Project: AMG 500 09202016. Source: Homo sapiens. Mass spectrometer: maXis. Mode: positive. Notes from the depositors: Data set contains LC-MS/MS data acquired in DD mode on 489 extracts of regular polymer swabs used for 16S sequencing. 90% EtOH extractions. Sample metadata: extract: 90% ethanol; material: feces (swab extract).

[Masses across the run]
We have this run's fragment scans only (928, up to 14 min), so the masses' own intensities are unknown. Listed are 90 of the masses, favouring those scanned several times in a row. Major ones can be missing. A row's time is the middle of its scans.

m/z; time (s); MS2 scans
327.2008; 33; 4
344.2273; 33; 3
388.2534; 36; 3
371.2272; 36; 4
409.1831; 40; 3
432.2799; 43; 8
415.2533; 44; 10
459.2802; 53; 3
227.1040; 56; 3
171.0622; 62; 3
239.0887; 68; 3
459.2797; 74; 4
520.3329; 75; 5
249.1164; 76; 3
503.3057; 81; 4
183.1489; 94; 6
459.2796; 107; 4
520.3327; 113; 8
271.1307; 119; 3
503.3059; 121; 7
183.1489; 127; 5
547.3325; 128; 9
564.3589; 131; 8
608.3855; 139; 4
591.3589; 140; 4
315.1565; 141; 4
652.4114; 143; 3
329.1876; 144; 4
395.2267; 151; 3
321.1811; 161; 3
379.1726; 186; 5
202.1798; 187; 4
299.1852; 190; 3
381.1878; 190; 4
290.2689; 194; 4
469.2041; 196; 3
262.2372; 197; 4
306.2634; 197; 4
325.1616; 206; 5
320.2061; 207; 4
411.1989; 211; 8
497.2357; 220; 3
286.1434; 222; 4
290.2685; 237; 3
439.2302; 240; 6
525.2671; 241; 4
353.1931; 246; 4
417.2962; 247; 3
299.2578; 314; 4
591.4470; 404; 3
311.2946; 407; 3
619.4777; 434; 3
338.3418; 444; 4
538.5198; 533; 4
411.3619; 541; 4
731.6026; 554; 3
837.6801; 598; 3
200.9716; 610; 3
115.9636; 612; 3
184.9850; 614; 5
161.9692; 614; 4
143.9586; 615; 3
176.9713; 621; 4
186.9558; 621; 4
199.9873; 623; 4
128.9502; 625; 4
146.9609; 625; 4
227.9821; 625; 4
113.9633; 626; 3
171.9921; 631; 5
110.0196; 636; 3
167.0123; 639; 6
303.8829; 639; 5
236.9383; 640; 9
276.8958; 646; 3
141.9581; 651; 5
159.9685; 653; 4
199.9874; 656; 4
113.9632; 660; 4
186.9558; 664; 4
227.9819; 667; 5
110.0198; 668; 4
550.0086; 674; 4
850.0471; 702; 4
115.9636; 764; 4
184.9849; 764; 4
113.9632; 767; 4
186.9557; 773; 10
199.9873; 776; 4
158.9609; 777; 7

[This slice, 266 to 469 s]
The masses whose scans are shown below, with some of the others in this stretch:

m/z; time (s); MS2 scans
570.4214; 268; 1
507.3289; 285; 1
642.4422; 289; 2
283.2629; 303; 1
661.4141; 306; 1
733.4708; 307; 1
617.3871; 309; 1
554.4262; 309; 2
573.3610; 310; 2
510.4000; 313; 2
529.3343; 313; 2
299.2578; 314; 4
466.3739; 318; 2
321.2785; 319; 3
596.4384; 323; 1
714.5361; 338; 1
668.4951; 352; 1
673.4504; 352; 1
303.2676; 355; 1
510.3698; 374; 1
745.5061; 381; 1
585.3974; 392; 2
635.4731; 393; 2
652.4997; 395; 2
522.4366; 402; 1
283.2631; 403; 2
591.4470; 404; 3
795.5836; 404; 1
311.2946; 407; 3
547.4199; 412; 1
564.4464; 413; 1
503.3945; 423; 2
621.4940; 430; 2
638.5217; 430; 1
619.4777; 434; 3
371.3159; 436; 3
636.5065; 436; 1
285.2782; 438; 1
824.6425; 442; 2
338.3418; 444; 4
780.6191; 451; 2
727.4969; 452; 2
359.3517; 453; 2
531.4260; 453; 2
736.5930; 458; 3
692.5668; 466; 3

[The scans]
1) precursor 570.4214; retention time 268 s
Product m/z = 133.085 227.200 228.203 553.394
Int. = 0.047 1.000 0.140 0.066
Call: [M+NH4]+ of C28H56O10; probably CCCCCCCCCCCC(=O)OCCOCCOCCOCCOCCOCCOCCOCCO or a near isomer. Likely class: Fatty Acyls.
Peaks:
553.394: C28H57O10+
227.200: C14H27O2+
133.085: C6H13O3+

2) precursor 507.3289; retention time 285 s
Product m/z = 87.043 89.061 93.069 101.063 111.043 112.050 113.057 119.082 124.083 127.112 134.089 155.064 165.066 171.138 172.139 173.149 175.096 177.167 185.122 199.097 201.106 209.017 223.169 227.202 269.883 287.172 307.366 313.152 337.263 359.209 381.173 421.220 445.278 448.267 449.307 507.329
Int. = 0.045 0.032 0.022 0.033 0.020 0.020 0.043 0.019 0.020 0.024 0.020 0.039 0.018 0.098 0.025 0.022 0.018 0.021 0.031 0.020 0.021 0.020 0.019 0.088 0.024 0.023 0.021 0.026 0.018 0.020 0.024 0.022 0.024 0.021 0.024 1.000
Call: The ion is C27H48NaO7+. This scan alone may not settle the call.

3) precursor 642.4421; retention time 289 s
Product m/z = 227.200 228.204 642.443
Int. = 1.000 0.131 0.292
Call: [M+NH4]+ of C31H60O12; a weak lead is CCCCCCCCCCCC(=O)OCCOCCOCCOCCOCCOCCOCCOCCOCCC(=O)O or something close to it.
Peaks:
642.443: C31H64NO12+ (precursor)
227.200: C14H27O2+
Possible structures for C31H60O12 [M+NH4]+ (probability):
CCCCCCCCCCCC(=O)OCCOCCOCCOCCOCCOCCOCCOCCOCCC(=O)O 30%
CCCCCCCCCCCC(=O)OCCOCCOCCOCCOCCOCCOCCOCCOCC(=O)OC 18%
other 52%

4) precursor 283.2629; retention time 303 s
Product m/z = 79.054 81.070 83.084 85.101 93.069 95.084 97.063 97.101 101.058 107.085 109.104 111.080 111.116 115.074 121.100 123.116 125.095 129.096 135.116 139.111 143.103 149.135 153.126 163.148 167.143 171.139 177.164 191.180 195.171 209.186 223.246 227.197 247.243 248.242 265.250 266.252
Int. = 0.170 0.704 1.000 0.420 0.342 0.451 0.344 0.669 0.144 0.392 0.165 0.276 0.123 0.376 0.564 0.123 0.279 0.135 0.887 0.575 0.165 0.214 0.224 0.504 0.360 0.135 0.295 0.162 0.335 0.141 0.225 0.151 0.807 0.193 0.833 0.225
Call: The ion is C18H35O2+. May be an in-source fragment.
Peaks:
265.250: C18H33O+
167.143: C11H19O+
153.126: C10H17O+
139.111: C9H15O+
135.116: C10H15+
125.095: C8H13O+
123.116: C9H15+
121.100: C9H13+
115.074: C6H11O2+
111.116: C8H15+
111.080: C7H11O+
107.085: C8H11+
97.101: C7H13+
95.084: C7H11+
93.069: C7H9+
85.101: C6H13+
81.070: C6H9+
79.054: C6H7+

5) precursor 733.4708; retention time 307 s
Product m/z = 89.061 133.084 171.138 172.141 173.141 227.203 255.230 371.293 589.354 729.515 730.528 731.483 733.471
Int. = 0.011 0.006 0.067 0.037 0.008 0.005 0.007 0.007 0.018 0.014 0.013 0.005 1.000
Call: Likely formula C36H70O13 ([M+Na]+, ion C36H70NaO13+).
Peaks:
733.471: C36H70NaO13+ (precursor)
589.354: C28H54NaO11+
371.293: C25H39O2+
255.230: C16H31O2+
171.138: C10H19O2+
Possible structures for C36H70O13 [M+Na]+ (probability):
CCCCCCCC(=O)OCCOCCOCCOCCOCCOCCOCCOCCOCCOCCOC(=O)CCCCCCC 26%
CCCCC(CC)C(=O)OCCOCCOCCOCCOCCOCCOCCOCCOCCOCCOC(=O)C(CC)CCCC 24%
CCCCCCCC(=O)OCCOCCOCCOCCOCCOCCOCCOCCOCCOCCOC(=O)C(CC)CCCC 11%
other 39%

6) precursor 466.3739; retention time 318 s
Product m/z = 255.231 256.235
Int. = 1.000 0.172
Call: [M+NH4]+ of C24H48O7; a weak lead is CCCCCCCCCCCCCC(=O)OCCOCCOCCOCCOCCO or something close to it. Likely class: Fatty Acyls.
Peaks:
255.231: C16H31O2+

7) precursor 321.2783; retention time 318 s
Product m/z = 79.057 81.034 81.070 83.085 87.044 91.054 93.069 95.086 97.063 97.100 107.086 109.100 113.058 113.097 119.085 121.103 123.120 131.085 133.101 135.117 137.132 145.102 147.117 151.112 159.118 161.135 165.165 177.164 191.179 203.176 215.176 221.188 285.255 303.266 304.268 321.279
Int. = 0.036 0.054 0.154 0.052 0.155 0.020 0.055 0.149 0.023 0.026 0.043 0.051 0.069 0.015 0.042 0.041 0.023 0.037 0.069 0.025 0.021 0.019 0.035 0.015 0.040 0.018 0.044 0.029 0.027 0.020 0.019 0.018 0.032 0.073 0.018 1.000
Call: A weak lead: FA 21:3, C21H36O2, [M+H]+.
Peaks:
321.279: C21H37O2+ (precursor)
303.266: C21H35O+
221.188: C15H25O+
191.179: C14H23+
177.164: C13H21+
151.112: C10H15O+
147.117: C11H15+
137.132: C10H17+
133.101: C10H13+
131.085: C10H11+
119.085: C9H11+
113.097: C7H13O+
113.058: C6H9O2+
107.086: C8H11+
97.100: C7H13+
95.086: C7H11+
93.069: C7H9+
91.054: C7H7+
87.044: C4H7O2+
83.085: C6H11+
81.070: C6H9+
81.034: C5H5O+

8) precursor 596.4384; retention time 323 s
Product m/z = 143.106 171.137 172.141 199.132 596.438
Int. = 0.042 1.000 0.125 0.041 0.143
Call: Tentatively CCCCCCCC(=O)OCCOCCOCCOCCOCCOCCOCCOC(=O)CCCCCCC (C30H58O10, [M+NH4]+).
Peaks:
596.438: C30H62NO10+ (precursor)
199.132: C11H19O3+
171.137: C10H19O2+
143.106: C8H15O2+
Possible structures for C30H58O10 [M+NH4]+ (probability):
CCCCCCCC(=O)OCCOCCOCCOCCOCCOCCOCCOC(=O)CCCCCCC 51%
CCCCCCCCCC(=O)OCCOCCOCCOCCOCCOCCOCCOC(=O)CCCCC 22%
CCCCCCCC(=O)OCCOCCOCCOCCOCCOCCOCCOC(=O)C(CC)CCCC 4%
other 23%

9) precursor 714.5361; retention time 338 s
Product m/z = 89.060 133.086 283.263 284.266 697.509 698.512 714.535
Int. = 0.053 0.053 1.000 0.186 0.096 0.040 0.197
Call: [M+NH4]+ of C36H72O12; probably CCCCCCCCCCCCCCCC(=O)OCCOCCOCCOCCOCCOCCOCCOCCOCCOCCO or a near isomer.
Peaks:
714.535: C36H76NO12+ (precursor)
697.509: C36H73O12+
283.263: C18H35O2+
133.086: C6H13O3+
89.060: C4H9O2+

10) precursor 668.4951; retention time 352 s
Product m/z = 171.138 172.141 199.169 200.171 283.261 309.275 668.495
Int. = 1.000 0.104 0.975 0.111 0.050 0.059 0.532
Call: Tentatively CCCCCCCCCC(=O)OCCOCCOCCOCCOCCOCCOCCOCCOC(=O)CCCCCCC (C34H66O11, [M+NH4]+).
Peaks:
668.495: C34H70NO11+ (precursor)
283.261: C18H35O2+
199.169: C12H23O2+
171.138: C10H19O2+
Possible structures for C34H66O11 [M+NH4]+ (probability):
CCCCCCCCCC(=O)OCCOCCOCCOCCOCCOCCOCCOCCOC(=O)CCCCCCC 51%
CCCCCCCCCC(=O)OCCOCCOCCOCCOCCOCCOCCOCCOC(=O)C(CC)CCCC 18%
other 31%

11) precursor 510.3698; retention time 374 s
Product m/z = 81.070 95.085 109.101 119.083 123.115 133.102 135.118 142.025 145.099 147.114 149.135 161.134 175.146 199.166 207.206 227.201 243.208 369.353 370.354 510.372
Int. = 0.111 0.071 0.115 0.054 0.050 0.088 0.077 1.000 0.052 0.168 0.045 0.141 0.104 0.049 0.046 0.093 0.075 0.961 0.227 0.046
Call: [M+H]+ of C29H52NO4P; probably CC(C)CCCC(C)C1CCC2C3CC=C4CC(OP(=O)(O)OCCN)CCC4(C)C3CCC12C or a near isomer. Likely class: Steroids and steroid derivatives.
Peaks:
510.372: C29H53NO4P+ (precursor)
369.353: C27H45+
175.146: C13H19+
142.025: C2H9NO4P+
133.102: C10H13+
123.115: C9H15+
109.101: C8H13+
95.085: C7H11+
81.070: C6H9+
Possible structures for C29H52NO4P [M+H]+ (probability):
CC(C)CCCC(C)C1CCC2C3CC=C4CC(OP(=O)(O)OCCN)CCC4(C)C3CCC12C 34%
other 66%

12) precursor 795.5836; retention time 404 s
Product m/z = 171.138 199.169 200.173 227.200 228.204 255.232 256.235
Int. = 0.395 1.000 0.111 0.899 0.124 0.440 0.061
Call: [M+H]+ of C42H82O13; a weak lead is CCCCCCCCCCCC(=O)OCCOCCOCCOCCOCCOCCOCCOCCOCCOCCOC(=O)CCCCCCCCC or something close to it.
Peaks:
255.232: C16H31O2+
227.200: C14H27O2+
199.169: C12H23O2+
171.138: C10H19O2+

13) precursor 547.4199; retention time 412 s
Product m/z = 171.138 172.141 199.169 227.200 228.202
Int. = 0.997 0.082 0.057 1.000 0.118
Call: [M+H]+ of C30H58O8; a weak lead is CCCCCCCCCCCC(=O)OCCOCCOCCOCCOCCOC(=O)CCCCCCC or something close to it.
Peaks:
227.200: C14H27O2+
199.169: C12H23O2+
171.138: C10H19O2+

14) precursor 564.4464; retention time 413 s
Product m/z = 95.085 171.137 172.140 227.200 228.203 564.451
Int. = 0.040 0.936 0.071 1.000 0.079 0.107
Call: Elutes with scan 13, and the two masses fit one molecule, C30H58O8, as [M+H]+ there and [M+NH4]+ here. [M+NH4]+ of C30H58O8; a weak lead is CCCCCCCCCCCC(=O)OCCOCCOCCOCCOCCOC(=O)CCCCCCC or something close to it.
Peaks:
564.451: C30H62NO8+ (precursor)
227.200: C14H27O2+
171.137: C10H19O2+
95.085: C7H11+
Possible structures for C30H58O8 [M+NH4]+ (probability):
CCCCCCCCCCCC(=O)OCCOCCOCCOCCOCCOC(=O)CCCCCCC 41%
CCCCCCCCCCCC(=O)OCCOCCOCCOCCOCCOC(=O)C(CC)CCCC 7%
other 52%

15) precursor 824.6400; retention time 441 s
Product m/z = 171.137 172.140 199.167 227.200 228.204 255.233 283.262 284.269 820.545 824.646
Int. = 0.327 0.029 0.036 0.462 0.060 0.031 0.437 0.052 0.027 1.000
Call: Likely formula C44H86O12 ([M+NH4]+, ion C44H90NO12+).
Peaks:
824.646: C44H90NO12+ (precursor)
283.262: C18H35O2+
255.233: C16H31O2+
227.200: C14H27O2+
199.167: C12H23O2+
171.137: C10H19O2+
Possible structures for C44H86O12 [M+NH4]+ (probability):
CCCCCCCCCCCCCC(=O)OCCOCCOCCOCCOCCOCCOCCOCCOCCOC(=O)CCCCCCCCCCC (in silico) 19%
other 81%

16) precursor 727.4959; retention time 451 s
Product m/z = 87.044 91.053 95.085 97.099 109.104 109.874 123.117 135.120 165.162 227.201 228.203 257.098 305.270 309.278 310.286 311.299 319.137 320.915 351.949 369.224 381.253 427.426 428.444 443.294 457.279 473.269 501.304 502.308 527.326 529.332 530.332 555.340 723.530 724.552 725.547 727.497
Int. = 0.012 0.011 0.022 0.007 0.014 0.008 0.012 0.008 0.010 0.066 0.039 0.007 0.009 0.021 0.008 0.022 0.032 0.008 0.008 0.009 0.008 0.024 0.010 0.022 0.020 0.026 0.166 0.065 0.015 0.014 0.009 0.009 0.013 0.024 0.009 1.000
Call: Tentative composition C38H72NaO11+. Another ion of the same compound would help confirm this.
Peaks:
727.497: C38H72NaO11+ (precursor)
473.269: C22H42NaO9+
457.279: C24H41O8+
443.294: C22H44NaO7+
319.137: C14H23O8+
309.278: C20H37O2+
257.098: C10H18NaO6+
227.201: C14H27O2+
165.162: C12H21+
123.117: C9H15+
95.085: C7H11+
87.044: C4H7O2+

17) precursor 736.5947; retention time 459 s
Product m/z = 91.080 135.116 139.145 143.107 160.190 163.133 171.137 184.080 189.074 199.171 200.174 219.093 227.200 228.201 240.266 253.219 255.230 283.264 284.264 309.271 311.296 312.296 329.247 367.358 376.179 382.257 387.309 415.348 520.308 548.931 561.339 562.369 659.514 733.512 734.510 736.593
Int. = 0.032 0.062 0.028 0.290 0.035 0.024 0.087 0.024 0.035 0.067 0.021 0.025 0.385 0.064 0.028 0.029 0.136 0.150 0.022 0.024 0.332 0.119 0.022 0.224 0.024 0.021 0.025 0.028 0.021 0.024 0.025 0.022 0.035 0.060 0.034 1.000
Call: Small ions: 163.133 C8H19O3+, 143.107 C8H15O2+, 135.116 C10H15+.

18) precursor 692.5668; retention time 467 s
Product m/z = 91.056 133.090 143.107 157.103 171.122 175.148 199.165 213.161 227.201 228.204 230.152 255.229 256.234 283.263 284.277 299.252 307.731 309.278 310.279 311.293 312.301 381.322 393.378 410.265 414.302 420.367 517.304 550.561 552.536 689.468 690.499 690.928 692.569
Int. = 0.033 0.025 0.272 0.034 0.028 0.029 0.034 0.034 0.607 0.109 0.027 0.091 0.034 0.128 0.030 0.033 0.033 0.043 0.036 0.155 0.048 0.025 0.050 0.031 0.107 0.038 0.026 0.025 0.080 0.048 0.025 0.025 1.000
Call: Tentative composition C38H78NO9+. Another ion of the same compound would help confirm this.

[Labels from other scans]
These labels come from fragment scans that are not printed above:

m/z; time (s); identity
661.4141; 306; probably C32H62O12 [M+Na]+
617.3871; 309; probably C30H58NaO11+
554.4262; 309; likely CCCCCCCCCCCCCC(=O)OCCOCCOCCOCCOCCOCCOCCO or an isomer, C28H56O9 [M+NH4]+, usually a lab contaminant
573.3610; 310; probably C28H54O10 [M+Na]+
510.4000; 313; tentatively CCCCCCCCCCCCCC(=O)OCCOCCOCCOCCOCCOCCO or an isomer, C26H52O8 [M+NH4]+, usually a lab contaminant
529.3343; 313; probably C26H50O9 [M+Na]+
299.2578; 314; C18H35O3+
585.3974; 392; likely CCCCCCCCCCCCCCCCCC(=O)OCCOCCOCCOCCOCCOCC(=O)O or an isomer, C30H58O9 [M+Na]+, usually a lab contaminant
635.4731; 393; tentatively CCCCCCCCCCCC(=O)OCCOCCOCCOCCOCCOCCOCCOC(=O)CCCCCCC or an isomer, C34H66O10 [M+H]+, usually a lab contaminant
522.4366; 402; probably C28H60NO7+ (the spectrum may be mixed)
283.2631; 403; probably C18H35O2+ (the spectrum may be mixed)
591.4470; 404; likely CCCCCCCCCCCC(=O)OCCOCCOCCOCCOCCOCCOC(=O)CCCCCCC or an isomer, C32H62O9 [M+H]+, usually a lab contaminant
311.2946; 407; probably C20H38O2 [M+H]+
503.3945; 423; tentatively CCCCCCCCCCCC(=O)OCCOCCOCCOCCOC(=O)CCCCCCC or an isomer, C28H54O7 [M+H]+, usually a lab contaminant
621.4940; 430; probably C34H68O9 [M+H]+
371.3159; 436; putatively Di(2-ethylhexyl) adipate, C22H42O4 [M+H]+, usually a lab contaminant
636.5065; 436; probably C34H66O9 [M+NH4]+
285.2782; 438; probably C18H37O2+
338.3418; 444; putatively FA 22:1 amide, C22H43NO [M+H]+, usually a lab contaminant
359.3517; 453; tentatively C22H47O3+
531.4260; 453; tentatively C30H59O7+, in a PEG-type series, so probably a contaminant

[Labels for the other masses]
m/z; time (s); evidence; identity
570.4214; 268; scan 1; likely CCCCCCCCCCCC(=O)OCCOCCOCCOCCOCCOCCOCCOCCO or an isomer, C28H56O10 [M+NH4]+, usually a lab contaminant
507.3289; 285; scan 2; probably C27H48NaO7+
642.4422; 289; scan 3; tentatively CCCCCCCCCCCC(=O)OCCOCCOCCOCCOCCOCCOCCOCCOCCC(=O)O or an isomer, C31H60O12 [M+NH4]+, usually a lab contaminant
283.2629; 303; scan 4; C18H35O2+
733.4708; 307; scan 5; probably C36H70O13 [M+Na]+
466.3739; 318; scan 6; tentatively CCCCCCCCCCCCCC(=O)OCCOCCOCCOCCOCCO or an isomer, C24H48O7 [M+NH4]+, usually a lab contaminant
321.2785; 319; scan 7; tentatively FA 21:3, C21H36O2 [M+H]+
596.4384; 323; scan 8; tentatively CCCCCCCC(=O)OCCOCCOCCOCCOCCOCCOCCOC(=O)CCCCCCC, C30H58O10 [M+NH4]+, usually a lab contaminant
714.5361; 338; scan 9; likely CCCCCCCCCCCCCCCC(=O)OCCOCCOCCOCCOCCOCCOCCOCCOCCOCCO or an isomer, C36H72O12 [M+NH4]+, usually a lab contaminant
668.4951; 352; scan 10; tentatively CCCCCCCCCC(=O)OCCOCCOCCOCCOCCOCCOCCOCCOC(=O)CCCCCCC, C34H66O11 [M+NH4]+, usually a lab contaminant
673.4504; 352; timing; probably [M+Na]+ of the molecule that gives 668.4951 (C34H66O11), usually a lab contaminant
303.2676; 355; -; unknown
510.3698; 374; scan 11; likely CC(C)CCCC(C)C1CCC2C3CC=C4CC(OP(=O)(O)OCCN)CCC4(C)C3CCC12C or an isomer, C29H52NO4P [M+H]+
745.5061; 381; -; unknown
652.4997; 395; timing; probably [M+NH4]+ of the molecule that gives 635.4731 (C34H66O10), usually a lab contaminant
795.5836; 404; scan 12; tentatively CCCCCCCCCCCC(=O)OCCOCCOCCOCCOCCOCCOCCOCCOCCOCCOC(=O)CCCCCCCCC or an isomer, C42H82O13 [M+H]+, usually a lab contaminant
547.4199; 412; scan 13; tentatively CCCCCCCCCCCC(=O)OCCOCCOCCOCCOCCOC(=O)CCCCCCC or an isomer, C30H58O8 [M+H]+, usually a lab contaminant
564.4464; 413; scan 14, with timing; probably [M+NH4]+ of the molecule that gives 547.4199 (tentatively CCCCCCCCCCCC(=O)OCCOCCOCCOCCOCCOC(=O)CCCCCCC or an isomer), usually a lab contaminant
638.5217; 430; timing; probably [M+NH4]+ of the molecule that gives 621.4940 (C34H68O9)
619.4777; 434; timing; probably [M+H]+ of the molecule that gives 636.5065 (C34H66O9)
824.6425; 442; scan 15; probably C44H86O12 [M+NH4]+
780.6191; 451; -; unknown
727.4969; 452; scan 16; tentatively C38H72NaO11+
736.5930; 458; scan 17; unknown
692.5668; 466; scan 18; tentatively C38H78NO9+

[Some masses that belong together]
- At 352 s, 2 masses probably come from one molecule, tentatively CCCCCCCCCC(=O)OCCOCCOCCOCCOCCOCCOCCOCCOC(=O)CCCCCCC (C34H66O11), usually a lab contaminant: 668.4951 [M+NH4]+ and 673.4504 [M+Na]+.
- At 393 s, 2 masses probably come from one molecule, tentatively CCCCCCCCCCCC(=O)OCCOCCOCCOCCOCCOCCOCCOC(=O)CCCCCCC or an isomer (C34H66O10), usually a lab contaminant: 635.4731 [M+H]+ and 652.4997 [M+NH4]+.
- At 412 s, 2 masses probably come from one molecule, tentatively CCCCCCCCCCCC(=O)OCCOCCOCCOCCOCCOC(=O)CCCCCCC or an isomer (C30H58O8), usually a lab contaminant: 547.4199 [M+H]+ and 564.4464 [M+NH4]+.
- At 430 s, 2 masses probably come from one molecule, C34H68O9: 621.4940 [M+H]+ and 638.5217 [M+NH4]+.
- At 436 s, 2 masses probably come from one molecule, C34H66O9: 636.5065 [M+NH4]+ and 619.4777 [M+H]+.